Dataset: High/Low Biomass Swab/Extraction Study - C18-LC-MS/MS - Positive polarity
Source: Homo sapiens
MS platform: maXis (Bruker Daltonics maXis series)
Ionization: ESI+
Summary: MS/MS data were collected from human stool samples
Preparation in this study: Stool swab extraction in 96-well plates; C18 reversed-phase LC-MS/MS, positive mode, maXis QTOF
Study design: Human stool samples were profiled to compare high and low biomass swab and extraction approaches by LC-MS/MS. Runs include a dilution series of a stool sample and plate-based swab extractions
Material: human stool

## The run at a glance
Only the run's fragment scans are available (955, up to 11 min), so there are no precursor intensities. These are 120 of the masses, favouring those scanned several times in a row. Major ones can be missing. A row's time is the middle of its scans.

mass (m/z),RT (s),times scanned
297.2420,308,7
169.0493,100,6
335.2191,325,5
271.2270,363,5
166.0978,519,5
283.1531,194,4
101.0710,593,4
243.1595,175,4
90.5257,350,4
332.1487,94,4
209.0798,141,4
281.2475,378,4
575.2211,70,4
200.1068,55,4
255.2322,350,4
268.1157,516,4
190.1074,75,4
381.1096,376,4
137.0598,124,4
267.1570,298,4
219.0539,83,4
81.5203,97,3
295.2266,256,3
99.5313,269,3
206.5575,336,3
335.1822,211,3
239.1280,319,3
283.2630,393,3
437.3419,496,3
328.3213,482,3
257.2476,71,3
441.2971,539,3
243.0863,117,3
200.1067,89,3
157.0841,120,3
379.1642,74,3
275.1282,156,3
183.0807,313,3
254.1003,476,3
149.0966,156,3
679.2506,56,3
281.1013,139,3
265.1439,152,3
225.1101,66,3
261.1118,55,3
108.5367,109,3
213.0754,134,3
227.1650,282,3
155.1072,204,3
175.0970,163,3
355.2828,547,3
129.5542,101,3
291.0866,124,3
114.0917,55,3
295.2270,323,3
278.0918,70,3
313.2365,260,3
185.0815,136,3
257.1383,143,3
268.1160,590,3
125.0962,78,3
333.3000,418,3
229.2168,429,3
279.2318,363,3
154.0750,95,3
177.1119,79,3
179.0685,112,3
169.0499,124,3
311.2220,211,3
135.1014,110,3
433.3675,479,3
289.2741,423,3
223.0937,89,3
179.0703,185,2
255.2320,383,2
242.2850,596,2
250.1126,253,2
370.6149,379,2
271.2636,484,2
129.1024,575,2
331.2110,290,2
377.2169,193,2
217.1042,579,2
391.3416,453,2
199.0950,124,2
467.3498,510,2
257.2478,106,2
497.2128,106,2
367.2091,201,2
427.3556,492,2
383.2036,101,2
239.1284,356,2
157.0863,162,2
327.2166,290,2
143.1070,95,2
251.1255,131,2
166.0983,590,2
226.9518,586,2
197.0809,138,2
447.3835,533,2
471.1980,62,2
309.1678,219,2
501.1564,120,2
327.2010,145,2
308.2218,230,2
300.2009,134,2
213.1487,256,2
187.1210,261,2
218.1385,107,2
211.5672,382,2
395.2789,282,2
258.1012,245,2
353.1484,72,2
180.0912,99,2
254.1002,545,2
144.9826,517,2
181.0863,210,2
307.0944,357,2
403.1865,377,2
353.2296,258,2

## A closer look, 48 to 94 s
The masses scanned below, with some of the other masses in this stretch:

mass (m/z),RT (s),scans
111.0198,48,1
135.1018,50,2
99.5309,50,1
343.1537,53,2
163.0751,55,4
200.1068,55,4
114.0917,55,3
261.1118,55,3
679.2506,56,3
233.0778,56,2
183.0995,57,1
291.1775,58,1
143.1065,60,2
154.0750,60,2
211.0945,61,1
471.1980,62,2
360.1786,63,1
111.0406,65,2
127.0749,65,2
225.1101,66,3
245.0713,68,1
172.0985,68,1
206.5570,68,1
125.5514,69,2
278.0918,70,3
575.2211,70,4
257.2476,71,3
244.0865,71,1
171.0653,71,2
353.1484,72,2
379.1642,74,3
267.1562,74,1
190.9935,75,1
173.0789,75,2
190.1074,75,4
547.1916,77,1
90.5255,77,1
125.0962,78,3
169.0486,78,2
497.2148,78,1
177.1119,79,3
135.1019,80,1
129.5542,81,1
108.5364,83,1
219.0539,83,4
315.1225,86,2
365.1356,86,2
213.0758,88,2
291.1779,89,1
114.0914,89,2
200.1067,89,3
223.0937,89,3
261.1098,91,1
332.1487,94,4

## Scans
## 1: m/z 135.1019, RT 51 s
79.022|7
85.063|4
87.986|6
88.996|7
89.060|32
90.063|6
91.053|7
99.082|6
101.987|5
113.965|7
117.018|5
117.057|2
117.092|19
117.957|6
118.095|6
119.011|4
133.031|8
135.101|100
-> Likely formula C6H14O3 ([M+H]+, ion C6H15O3+).

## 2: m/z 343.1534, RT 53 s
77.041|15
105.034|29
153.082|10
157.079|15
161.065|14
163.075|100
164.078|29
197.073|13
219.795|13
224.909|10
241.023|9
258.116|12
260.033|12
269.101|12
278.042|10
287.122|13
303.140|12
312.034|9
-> Tentatively Di(propylene glycol) dibenzoate, CC(COCC(C)OC(=O)c1ccccc1)OC(=O)c1ccccc1 or a related isomer (C20H22O5, [M+H]+). Some main peaks are unassigned, so the spectrum may be mixed.

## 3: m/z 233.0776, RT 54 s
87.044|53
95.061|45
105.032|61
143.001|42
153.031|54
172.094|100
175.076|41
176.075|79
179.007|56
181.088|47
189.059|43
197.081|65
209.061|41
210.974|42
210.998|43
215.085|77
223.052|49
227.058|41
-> Low-mass fragments fit 95.061 C5H7N2+, 87.044 C4H7O2+.

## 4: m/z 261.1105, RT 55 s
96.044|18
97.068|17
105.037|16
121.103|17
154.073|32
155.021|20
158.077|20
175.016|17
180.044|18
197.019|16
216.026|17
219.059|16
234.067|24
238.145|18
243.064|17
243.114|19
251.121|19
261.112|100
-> Best ion formula, uncertain: C13H18NaO4+. This ion alone may not settle the call. Some main peaks are unassigned, so the spectrum may be mixed.

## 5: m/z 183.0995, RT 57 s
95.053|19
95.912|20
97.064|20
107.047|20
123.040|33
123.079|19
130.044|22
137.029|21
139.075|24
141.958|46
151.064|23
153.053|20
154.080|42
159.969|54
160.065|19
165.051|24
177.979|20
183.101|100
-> Mass differences fit C2H4O2 to 123.079.

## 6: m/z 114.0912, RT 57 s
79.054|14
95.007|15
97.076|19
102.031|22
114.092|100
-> Best ion formula, uncertain: C6H12NO+.

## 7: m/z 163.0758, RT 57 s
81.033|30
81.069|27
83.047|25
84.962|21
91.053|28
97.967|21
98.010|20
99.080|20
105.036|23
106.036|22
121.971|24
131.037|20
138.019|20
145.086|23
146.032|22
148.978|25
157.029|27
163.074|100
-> Best ion formula, uncertain: C10H11O2+. May be an in-source fragment. Some main peaks are unassigned, so the spectrum may be mixed.

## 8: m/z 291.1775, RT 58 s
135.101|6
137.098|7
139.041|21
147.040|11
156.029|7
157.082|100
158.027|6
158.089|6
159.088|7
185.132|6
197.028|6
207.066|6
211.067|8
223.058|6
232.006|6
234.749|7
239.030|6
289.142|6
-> Tentatively 2-(2-Ethoxyethoxy)ethanol, CCOCCOCCO (C6H14O3, [2M+Na]+). Confidence 0.66. Class: Organooxygen compounds. This ion alone may not settle the call.
Annotated peaks:
- 135.101 = C6H15O3+
- 157.082 = C6H14NaO3+

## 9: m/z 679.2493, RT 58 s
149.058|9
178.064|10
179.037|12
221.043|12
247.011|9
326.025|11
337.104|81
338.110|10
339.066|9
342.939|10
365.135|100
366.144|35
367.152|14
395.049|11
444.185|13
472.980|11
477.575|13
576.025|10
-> No annotation.

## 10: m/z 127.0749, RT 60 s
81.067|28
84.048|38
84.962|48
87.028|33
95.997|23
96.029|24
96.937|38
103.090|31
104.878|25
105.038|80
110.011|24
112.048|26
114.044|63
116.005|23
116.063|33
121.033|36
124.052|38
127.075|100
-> Best ion formula, uncertain: C7H11O2+. This scan alone may not settle the call. Some main peaks are unassigned, so the spectrum may be mixed.

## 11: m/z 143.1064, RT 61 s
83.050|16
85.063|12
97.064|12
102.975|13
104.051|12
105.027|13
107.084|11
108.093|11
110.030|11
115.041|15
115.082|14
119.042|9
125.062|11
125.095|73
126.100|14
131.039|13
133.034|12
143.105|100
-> Composition C8H15O2+; not identified further.

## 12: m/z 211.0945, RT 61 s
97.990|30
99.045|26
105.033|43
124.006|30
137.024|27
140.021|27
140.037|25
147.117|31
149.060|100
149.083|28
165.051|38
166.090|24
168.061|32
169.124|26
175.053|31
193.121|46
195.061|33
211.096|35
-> Mass differences fit C2H6O to 165.051.

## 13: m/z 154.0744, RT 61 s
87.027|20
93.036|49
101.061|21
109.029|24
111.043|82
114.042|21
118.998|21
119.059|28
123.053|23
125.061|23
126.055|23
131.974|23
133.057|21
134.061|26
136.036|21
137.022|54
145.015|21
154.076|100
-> Low-mass fragments fit 101.061 C5H9O2+.

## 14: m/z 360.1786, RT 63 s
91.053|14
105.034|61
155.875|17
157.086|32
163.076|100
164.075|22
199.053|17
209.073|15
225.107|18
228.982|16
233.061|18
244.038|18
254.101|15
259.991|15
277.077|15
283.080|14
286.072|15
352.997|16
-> Best ion formula, uncertain: C20H26NO5+. This scan alone may not settle the call. Some main peaks are unassigned, so the spectrum may be mixed.

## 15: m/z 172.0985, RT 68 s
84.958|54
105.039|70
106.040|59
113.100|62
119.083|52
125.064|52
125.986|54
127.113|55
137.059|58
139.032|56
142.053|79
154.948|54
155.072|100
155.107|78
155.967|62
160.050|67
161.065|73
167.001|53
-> Best ion formula, uncertain: C8H14NO3+. This scan alone may not settle the call. Some main peaks are unassigned, so the spectrum may be mixed.

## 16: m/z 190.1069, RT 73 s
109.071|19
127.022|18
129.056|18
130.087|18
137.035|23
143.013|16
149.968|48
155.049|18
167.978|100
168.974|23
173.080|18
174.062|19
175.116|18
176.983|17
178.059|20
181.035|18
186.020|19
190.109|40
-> Best ion formula, uncertain: C8H16NO4+. This scan alone may not settle the call. Some main peaks are unassigned, so the spectrum may be mixed.

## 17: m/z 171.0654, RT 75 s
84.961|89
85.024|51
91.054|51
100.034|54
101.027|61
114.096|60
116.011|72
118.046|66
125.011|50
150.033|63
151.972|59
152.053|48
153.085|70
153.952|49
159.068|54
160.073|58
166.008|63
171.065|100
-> Best ion formula, uncertain: C8H11O4+. Some main peaks are unassigned, so the spectrum may be mixed.

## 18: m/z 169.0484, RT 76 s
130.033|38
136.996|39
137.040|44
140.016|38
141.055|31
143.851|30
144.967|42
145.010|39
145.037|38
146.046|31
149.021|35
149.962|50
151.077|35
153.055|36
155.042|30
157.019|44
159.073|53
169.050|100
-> Best ion formula, uncertain: C8H9O4+. This scan alone may not settle the call. Some main peaks are unassigned, so the spectrum may be mixed.

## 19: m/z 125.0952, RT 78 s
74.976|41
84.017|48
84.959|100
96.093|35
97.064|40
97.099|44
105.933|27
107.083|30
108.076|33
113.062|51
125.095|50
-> Best ion formula, uncertain: C8H13O+. This scan alone may not settle the call.

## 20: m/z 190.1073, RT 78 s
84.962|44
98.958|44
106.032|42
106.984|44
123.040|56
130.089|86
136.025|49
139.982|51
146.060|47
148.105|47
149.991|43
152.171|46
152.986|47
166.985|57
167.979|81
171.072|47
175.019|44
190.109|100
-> Best ion formula, uncertain: C8H16NO4+. This scan alone may not settle the call. Some main peaks are unassigned, so the spectrum may be mixed.

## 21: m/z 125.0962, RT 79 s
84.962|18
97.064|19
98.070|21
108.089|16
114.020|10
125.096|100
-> Likely formula C8H12O ([M+H]+, ion C8H13O+).

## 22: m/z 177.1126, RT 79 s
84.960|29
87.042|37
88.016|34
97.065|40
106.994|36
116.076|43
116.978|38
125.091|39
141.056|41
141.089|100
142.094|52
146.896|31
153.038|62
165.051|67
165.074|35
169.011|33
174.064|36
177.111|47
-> Best ion formula, uncertain: C8H17O4+. This scan alone may not settle the call. Some main peaks are unassigned, so the spectrum may be mixed.

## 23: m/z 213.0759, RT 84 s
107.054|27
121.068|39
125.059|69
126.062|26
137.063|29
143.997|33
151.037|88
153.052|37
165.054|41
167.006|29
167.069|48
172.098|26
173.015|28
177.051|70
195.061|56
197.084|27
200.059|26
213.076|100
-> Best ion formula, uncertain: C10H13O5+. Some main peaks are unassigned, so the spectrum may be mixed.

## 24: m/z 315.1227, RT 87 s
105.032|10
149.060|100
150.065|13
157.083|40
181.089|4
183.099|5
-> Tentatively Diethylene glycol dibenzoate, O=C(OCCOCCOC(=O)c1ccccc1)c1ccccc1 or a related isomer (C18H18O5, [M+H]+). This scan alone may not settle the call. Confidence 0.53.
Annotated peaks:
- 149.060 = C9H9O2+
Structure candidates for C18H18O5 [M+H]+, most likely first:
- Diethylene glycol dibenzoate, O=C(OCCOCCOC(=O)c1ccccc1)c1ccccc1 (0.35)
- other (0.65)

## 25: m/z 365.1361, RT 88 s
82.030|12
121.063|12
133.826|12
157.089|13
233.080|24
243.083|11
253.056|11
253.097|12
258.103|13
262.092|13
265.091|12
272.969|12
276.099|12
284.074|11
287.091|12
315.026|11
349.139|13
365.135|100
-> Composition C20H22NaO5+; not identified further. This ion alone may not settle the call.

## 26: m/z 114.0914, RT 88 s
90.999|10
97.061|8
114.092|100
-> Composition C6H12NO+; not identified further. This scan alone may not settle the call.

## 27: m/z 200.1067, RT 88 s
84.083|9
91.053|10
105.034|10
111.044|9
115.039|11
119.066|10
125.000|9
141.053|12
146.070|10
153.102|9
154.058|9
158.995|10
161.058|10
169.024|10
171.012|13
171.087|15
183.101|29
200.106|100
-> Unassigned.

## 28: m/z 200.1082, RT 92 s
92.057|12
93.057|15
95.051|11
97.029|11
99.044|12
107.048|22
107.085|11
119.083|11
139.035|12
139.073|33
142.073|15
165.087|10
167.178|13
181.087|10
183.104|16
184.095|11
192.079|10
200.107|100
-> No confident match or formula.

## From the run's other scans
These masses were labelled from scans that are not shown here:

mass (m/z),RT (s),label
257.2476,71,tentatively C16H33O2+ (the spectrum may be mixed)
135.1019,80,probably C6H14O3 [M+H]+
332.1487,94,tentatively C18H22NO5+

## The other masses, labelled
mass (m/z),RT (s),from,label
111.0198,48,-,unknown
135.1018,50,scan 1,probably C6H14O3 [M+H]+
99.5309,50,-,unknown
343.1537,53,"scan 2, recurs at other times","tentatively Di(propylene glycol) dibenzoate or an isomer, C20H22O5 [M+H]+ (the spectrum may be mixed), usually a lab contaminant (perhaps background, or a peak's tail)"
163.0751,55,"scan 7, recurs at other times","tentatively C10H11O2+ (the spectrum may be mixed) (perhaps background, or a peak's tail)"
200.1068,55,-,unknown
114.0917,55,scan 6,tentatively C6H12NO+
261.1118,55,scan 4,tentatively C13H18NaO4+ (the spectrum may be mixed)
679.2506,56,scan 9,unknown
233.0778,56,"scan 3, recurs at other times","unknown (perhaps background, or a peak's tail)"
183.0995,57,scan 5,unknown
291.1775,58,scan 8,"tentatively 2-(2-Ethoxyethoxy)ethanol, C6H14O3 [2M+Na]+, usually a lab contaminant"
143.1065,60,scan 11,probably C8H15O2+
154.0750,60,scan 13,unknown
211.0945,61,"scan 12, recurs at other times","unknown (perhaps background, or a peak's tail)"
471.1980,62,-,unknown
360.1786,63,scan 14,tentatively C20H26NO5+ (the spectrum may be mixed)
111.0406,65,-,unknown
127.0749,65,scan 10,tentatively C7H11O2+ (the spectrum may be mixed)
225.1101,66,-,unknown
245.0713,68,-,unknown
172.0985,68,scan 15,tentatively C8H14NO3+ (the spectrum may be mixed)
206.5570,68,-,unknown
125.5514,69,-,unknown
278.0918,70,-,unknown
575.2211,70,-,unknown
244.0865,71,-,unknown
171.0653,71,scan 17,tentatively C8H11O4+ (the spectrum may be mixed)
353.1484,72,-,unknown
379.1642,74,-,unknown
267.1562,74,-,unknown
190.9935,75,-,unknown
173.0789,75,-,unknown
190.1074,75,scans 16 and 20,tentatively C8H16NO4+ (the spectrum may be mixed)
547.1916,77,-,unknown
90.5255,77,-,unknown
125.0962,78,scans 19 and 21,probably C8H12O [M+H]+
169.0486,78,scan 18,tentatively C8H9O4+ (the spectrum may be mixed)
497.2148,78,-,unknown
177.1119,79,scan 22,tentatively C8H17O4+ (the spectrum may be mixed)
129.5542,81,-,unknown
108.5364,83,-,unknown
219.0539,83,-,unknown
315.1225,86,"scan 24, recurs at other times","tentatively Diethylene glycol dibenzoate or an isomer, C18H18O5 [M+H]+, usually a lab contaminant (perhaps background, or a peak's tail)"
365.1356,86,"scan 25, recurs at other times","probably C20H22NaO5+ (perhaps background, or a peak's tail)"
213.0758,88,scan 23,tentatively C10H13O5+ (the spectrum may be mixed)
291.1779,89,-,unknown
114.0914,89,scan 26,probably C6H12NO+
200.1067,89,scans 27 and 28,unknown
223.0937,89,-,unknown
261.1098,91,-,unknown